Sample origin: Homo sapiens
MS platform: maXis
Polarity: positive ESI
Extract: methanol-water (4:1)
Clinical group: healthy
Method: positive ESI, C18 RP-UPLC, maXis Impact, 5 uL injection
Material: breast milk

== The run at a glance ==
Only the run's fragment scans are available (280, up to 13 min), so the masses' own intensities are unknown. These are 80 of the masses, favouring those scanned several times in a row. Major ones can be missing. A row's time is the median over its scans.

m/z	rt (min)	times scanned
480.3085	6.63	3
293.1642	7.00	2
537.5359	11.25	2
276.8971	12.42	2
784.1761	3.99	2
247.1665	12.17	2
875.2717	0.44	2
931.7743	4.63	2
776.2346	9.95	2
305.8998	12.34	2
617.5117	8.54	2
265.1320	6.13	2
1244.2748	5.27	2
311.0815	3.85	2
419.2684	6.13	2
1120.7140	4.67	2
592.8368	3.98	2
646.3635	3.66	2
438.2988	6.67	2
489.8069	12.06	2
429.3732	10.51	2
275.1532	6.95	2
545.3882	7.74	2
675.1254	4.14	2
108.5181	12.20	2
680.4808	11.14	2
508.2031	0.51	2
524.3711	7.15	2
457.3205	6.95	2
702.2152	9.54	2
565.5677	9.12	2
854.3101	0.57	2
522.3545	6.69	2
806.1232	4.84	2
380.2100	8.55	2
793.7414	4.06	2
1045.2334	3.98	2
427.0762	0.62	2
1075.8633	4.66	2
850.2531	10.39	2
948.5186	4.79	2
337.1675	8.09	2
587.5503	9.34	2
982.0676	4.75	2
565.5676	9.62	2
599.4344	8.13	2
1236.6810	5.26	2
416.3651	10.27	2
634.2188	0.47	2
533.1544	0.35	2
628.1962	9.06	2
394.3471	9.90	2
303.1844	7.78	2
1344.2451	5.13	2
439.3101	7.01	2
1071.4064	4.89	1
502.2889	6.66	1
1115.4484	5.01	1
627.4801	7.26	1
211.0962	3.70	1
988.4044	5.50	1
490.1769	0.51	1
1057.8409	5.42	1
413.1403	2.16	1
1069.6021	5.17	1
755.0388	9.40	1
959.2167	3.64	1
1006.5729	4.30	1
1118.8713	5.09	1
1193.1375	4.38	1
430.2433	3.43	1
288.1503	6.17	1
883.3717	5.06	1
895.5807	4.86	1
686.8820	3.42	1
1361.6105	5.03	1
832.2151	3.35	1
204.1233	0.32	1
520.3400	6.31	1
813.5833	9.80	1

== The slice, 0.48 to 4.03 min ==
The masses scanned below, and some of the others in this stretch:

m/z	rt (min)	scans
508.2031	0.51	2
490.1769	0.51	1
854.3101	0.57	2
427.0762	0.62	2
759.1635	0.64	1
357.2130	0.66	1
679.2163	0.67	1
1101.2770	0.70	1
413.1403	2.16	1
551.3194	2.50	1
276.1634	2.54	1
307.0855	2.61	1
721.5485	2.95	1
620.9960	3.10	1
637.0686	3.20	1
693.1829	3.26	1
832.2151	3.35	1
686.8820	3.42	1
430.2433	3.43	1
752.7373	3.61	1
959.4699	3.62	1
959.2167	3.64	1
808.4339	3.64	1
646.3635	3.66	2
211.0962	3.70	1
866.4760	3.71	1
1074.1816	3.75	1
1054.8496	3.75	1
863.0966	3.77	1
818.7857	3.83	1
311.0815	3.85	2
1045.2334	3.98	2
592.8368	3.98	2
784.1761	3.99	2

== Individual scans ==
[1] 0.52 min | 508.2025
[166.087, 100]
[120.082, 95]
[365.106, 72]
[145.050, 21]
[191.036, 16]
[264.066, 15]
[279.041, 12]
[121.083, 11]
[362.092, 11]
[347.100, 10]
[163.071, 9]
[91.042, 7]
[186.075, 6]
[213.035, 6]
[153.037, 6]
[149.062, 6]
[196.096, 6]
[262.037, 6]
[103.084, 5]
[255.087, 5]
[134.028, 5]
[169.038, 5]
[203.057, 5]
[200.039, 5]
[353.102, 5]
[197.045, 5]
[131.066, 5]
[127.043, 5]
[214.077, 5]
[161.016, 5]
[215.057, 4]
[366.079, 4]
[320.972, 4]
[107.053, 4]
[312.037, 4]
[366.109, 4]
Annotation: Small ions: 166.087 C9H12NO2+, 120.082 C8H10N+. Commonly read as 120.082 (phenylalanine immonium), though other structures fit. No formula scored well. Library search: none.

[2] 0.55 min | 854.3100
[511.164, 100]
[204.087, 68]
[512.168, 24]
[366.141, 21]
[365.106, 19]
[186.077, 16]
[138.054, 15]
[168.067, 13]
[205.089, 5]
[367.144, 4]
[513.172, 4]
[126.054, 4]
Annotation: [M+H]+ of C32H55NO25; probably Glycan LNFP I, CC(=O)NC1C(OC2C(O)C(CO)OC(OC3C(CO)OC(O)C(O)C3O)C2O)OC(CO)C(O)C1OC1OC(CO)C(O)C(O)C1OC1OC(C)C(O)C(O)C1O or a near isomer. This scan alone may not settle the call.
Candidates for C32H55NO25 [M+H]+, with the chance of each: CC(=O)NC1C(OC2C(CO)OC(OC3C(CO)OC(O)C(O)C3O)C(O)C2O)OC(CO)C(OC2OC(CO)C(O)C(O)C2O)C1OC1OC(C)C(O)C(O)C1O: 0.04 | Glycan LNFP III, CC(=O)NC1C(OC2C(O)C(CO)OC(OC3C(CO)OC(O)C(O)C3O)C2O)OC(CO)C(OC2OC(CO)C(O)C(O)C2O)C1OC1OC(C)C(O)C(O)C1O: 0.04 | Glycan LNFP I, CC(=O)NC1C(OC2C(O)C(CO)OC(OC3C(CO)OC(O)C(O)C3O)C2O)OC(CO)C(O)C1OC1OC(CO)C(O)C(O)C1OC1OC(C)C(O)C(O)C1O: 0.04 | Lacto-N-fucopentaose-2, CC(=O)NC1C(OC2C(O)C(CO)OC(OC(C(O)CO)C(O)C(O)C=O)C2O)OC(CO)C(OC2OC(C)C(O)C(O)C2O)C1OC1OC(CO)C(O)C(O)C1O: 0.04 | CC(=O)NC1C(OC2C(O)C(CO)OC(OC3C(CO)OC(O)C(O)C3O)C2O)OC(CO)C(OC2OC(C)C(O)C(O)C2O)C1OC1OC(CO)C(O)C(O)C1O: 0.03 | not listed: 0.81
Fragment ions: 511.164 C20H31O15+ | 366.141 C14H24NO10+ | 365.106 C24H15NO3+• | 204.087 C8H14NO5+ | 186.077 C8H12NO4+ | 138.054 C7H8NO2+

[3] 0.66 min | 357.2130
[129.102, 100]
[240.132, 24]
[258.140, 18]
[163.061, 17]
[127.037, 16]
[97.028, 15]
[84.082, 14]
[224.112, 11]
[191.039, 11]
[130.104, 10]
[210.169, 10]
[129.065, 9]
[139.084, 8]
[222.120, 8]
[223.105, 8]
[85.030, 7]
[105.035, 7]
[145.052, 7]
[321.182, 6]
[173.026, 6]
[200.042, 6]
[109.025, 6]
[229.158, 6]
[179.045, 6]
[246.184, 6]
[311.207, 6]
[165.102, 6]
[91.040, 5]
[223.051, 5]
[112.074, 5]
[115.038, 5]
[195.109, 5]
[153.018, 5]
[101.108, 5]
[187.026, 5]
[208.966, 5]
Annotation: Best ion formula, uncertain: C16H29N4O5+.
Fragment ions: 311.207 C15H27N4O3+ (CH2O2 lost) | 195.109 C5H15N4O4+ (C11H14O lost) | 179.045 C8H7N2O3+ | 165.102 C9H13N2O+ (C7H16N2O4 lost) | 153.018 C7H5O4+ | 129.102 C6H13N2O+ | 127.037 C4H5N3O2+• | 101.108 C5H13N2+ | 97.028 C5H5O2+ | 91.040 C3H7O3+

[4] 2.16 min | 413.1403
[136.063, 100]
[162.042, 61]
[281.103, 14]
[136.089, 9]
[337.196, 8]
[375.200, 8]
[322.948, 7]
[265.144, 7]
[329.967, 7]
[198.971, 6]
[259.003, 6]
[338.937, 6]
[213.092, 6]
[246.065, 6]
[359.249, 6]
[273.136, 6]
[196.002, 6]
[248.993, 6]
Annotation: [M+H]+ of C15H20N6O8, probably N6-Threonylcarbamoyladenosine, CC(O)C(NC(=O)Nc1ncnc2c1ncn2C1OC(CO)C(O)C1O)C(=O)O.
Candidates for C15H20N6O8 [M+H]+, with the chance of each: N6-Threonylcarbamoyladenosine, CC(O)C(NC(=O)Nc1ncnc2c1ncn2C1OC(CO)C(O)C1O)C(=O)O: 0.74 | not listed: 0.26
Fragment ions: 273.136 C14H17N4O2+ (CH4N2O6 lost) | 162.042 C6H4N5O+ | 136.063 C7H8N2O+•

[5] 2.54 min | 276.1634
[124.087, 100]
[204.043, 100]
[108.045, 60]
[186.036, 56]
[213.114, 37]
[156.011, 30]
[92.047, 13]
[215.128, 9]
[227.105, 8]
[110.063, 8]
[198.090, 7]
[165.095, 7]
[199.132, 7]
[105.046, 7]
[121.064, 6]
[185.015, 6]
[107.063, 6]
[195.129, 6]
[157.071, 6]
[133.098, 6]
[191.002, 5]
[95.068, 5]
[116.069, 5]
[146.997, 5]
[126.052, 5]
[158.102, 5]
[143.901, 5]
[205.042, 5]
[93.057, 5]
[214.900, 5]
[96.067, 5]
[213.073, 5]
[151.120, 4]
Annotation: No formula scored well. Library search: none.

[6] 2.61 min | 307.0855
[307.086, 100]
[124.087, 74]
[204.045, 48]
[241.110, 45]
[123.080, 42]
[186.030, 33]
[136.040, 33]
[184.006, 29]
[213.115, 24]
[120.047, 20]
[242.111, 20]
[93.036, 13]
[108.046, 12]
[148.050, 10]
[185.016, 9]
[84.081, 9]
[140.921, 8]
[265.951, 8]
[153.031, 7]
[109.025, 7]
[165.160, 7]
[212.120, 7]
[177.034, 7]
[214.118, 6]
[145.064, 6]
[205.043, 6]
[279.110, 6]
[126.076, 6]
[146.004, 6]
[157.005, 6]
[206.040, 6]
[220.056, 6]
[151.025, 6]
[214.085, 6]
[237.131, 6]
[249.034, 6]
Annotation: Tentatively Cc1cc(C)nc(NS(=O)(=O)c2ccc(NC=O)cc2)n1 (C13H14N4O3S, [M+H]+).
Candidates for C13H14N4O3S [M+H]+, with the chance of each: Cc1cc(C)nc(NS(=O)(=O)c2ccc(NC=O)cc2)n1: 0.69 | not listed: 0.31
Fragment ions: 307.086 C13H15N4O3S+ (precursor) | 249.034 C11H9N2O3S+ (C2H6N2 lost) | 241.110 C13H13N4O+ (H2O2S lost) | 205.043 C10H9N2OS+ (C3H6N2O2 lost) | 184.006 C7H6NO3S+ (C6H9N3 lost) | 177.034 C5H9N2O3S+ (C8H6N2 lost) | 151.025 C5H3N4O2+ (C8H12OS lost) | 148.050 C7H6N3O+ (C6H9NO2S lost) | 145.064 C10H9O+ (C3H6N4O2S lost) | 136.040 C7H6NO2+ (C6H9N3OS lost) | 124.087 C6H10N3+ (C7H5NO3S lost) | 123.080 C8H11O+ (C5H4N4O2S lost) | 120.047 C4H10NOS+ (C9H5N3O2 lost) | 84.081 C5H10N+

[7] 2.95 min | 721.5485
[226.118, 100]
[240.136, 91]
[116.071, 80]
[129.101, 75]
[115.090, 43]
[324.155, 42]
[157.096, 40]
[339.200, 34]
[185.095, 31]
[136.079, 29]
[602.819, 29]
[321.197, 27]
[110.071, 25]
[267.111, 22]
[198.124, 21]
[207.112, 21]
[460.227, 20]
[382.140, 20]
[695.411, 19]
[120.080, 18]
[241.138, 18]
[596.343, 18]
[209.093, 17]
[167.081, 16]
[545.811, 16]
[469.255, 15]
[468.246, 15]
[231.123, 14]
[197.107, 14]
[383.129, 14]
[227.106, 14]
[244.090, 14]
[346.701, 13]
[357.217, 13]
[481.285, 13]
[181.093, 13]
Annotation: Small ions: 116.071 C5H10NO2+, 110.071 C5H8N3+. Commonly read as 110.071 (histidine immonium), though other structures fit. No formula scored well. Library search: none.

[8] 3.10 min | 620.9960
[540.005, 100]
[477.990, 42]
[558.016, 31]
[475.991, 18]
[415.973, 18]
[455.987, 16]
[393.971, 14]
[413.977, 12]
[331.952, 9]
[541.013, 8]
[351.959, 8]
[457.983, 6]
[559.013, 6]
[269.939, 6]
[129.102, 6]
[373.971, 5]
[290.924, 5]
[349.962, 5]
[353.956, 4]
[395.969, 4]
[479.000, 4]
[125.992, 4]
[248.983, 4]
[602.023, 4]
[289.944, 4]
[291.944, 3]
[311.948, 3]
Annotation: Likely inorganic or metal-containing ion.

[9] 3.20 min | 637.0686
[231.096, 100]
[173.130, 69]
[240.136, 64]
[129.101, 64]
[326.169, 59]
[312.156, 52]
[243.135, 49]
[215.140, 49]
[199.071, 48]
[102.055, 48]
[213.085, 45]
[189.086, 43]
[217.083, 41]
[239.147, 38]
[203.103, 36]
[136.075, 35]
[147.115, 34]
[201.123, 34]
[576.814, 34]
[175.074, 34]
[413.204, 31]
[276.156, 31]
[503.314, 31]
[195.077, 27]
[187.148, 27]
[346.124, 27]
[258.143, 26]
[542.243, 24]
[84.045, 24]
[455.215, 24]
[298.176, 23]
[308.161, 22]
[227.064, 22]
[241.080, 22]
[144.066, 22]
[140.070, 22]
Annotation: Small ions: 144.066 C6H10NO3+, 102.055 C4H8NO2+, 84.045 C4H6NO+. Commonly read as 84.045 (glutamate or glutamine fragment), though other structures fit. No formula scored well. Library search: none.

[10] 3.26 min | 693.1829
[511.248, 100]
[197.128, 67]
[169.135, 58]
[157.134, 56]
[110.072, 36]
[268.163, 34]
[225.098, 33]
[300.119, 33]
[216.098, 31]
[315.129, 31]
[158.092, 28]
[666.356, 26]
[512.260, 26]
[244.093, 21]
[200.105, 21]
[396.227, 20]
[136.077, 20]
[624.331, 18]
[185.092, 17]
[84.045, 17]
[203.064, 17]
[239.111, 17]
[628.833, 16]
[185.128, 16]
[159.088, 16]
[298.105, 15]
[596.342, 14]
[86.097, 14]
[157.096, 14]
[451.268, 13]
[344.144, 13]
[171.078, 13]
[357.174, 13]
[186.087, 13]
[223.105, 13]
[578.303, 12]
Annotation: Small ions: 158.092 C6H12N3O2+, 157.134 C8H17N2O+. No formula scored well. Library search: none.

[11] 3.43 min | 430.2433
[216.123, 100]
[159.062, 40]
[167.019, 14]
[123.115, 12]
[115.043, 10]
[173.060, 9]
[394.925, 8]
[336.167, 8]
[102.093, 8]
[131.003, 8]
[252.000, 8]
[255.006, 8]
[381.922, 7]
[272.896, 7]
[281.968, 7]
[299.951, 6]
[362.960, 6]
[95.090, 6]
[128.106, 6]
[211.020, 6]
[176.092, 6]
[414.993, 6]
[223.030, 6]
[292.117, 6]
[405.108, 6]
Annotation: Best ion formula, uncertain: C21H36NO8+.
Fragment ions: 336.167 C14H26NO8+ (C7H10 lost) | 216.123 C10H18NO4+ | 176.092 C7H14NO4+ | 173.060 C11H9O2+ | 167.019 C4H7O7+ | 115.043 C8H5N+•

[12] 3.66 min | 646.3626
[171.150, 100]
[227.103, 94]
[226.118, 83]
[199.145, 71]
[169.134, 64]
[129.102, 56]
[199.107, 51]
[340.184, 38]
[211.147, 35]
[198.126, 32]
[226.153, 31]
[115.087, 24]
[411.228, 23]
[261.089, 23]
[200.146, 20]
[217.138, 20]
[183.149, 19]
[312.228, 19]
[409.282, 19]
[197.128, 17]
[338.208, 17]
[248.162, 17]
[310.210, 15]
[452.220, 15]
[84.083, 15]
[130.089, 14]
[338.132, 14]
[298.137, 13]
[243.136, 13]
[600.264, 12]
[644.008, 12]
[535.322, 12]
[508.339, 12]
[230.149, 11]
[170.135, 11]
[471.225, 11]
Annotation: Small ions: 171.150 C9H19N2O+, 169.134 C9H17N2O+, 115.087 C5H11N2O+. No formula scored well. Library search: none.

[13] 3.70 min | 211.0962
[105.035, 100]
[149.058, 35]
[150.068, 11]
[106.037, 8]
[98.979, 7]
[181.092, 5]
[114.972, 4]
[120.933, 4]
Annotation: The ion is C11H15O4+. This scan alone may not settle the call.

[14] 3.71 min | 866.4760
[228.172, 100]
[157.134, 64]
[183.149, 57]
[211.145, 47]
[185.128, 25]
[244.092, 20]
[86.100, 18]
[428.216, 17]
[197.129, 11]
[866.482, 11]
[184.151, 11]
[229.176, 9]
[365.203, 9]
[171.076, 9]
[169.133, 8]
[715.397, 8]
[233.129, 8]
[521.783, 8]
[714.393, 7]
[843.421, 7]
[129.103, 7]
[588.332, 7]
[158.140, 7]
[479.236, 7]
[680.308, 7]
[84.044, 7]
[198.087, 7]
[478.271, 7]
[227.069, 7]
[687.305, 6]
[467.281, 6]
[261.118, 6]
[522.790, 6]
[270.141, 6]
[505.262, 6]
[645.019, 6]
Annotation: Small ions: 171.076 C7H11N2O3+, 157.134 C8H17N2O+, 129.103 C6H13N2O+, 84.044 C4H6NO+. No formula scored well. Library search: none.

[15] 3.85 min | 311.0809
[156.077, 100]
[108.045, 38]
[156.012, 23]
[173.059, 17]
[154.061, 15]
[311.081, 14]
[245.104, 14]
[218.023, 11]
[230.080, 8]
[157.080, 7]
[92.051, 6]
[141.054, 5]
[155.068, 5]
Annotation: [M+H]+ of C12H14N4O4S, probably Sulfadimethoxine, COc1cc(NS(=O)(=O)c2ccc(N)cc2)nc(OC)n1. Likely class: Benzene and substituted derivatives.
Candidates for C12H14N4O4S [M+H]+, with the chance of each: Sulfadimethoxine, COc1cc(NS(=O)(=O)c2ccc(N)cc2)nc(OC)n1: 0.78 | sulphamoprine, COc1cc(OC)nc(NS(=O)(=O)c2ccc(N)cc2)n1: 0.09 | Sulfadoxine, COc1ncnc(NS(=O)(=O)c2ccc(N)cc2)c1OC: 0.05 | not listed: 0.08
Fragment ions: 311.081 C12H15N4O4S+ (precursor) | 245.104 C12H13N4O2+ (H2O2S lost) | 218.023 C6H8N3O4S+ (piece *S(=O)(=O)Nc1cc(OC)nc(OC)n1) | 156.077 C6H10N3O2+ (piece *Nc1cc(OC)nc(OC)n1) | 156.012 C6H6NO2S+ (piece *S(=O)(=O)c1ccc(N)cc1) | 154.061 C6H8N3O2+ (piece *Nc1cc(OC)nc(OC)n1) | 108.045 C6H6NO+

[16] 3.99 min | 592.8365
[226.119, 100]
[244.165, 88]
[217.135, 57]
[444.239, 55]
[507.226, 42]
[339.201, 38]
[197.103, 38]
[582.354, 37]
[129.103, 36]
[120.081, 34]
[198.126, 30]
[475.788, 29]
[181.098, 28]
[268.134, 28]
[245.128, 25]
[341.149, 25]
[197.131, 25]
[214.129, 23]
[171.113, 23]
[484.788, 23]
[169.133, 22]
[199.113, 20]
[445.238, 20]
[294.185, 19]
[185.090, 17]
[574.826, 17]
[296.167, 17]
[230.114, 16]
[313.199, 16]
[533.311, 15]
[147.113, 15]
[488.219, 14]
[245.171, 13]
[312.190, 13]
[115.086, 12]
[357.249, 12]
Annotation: Neutral losses: H2O to 574.826. Small ions: 147.113 C6H15N2O2+, 129.103 C6H13N2O+, 120.081 C8H10N+. Commonly read as 120.081 (phenylalanine immonium), though other structures fit. No formula scored well. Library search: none.

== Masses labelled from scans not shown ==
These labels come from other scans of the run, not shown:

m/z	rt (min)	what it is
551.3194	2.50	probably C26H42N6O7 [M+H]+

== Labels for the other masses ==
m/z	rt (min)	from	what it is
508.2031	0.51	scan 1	unassigned
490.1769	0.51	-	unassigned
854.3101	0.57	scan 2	likely Glycan LNFP I or an isomer, C32H55NO25 [M+H]+
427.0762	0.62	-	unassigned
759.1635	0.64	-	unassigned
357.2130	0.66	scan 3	tentatively C16H29N4O5+
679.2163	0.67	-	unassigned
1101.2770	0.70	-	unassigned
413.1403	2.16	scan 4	likely N6-Threonylcarbamoyladenosine, C15H20N6O8 [M+H]+
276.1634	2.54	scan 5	unassigned
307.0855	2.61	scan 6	tentatively Cc1cc(C)nc(NS(=O)(=O)c2ccc(NC=O)cc2)n1, C13H14N4O3S [M+H]+
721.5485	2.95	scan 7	unassigned
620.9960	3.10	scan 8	probably an inorganic or metal-containing ion
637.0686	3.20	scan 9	unassigned
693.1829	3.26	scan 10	unassigned
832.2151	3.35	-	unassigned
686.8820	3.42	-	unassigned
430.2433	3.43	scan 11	tentatively C21H36NO8+
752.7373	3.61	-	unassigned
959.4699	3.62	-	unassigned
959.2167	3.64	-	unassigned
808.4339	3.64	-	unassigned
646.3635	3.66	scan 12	unassigned
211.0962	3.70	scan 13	probably C11H15O4+
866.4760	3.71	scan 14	unassigned
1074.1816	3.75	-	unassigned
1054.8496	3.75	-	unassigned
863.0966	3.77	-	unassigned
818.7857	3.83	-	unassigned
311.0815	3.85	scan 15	likely Sulfadimethoxine, C12H14N4O4S [M+H]+, often an added standard
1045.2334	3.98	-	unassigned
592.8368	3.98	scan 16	unassigned
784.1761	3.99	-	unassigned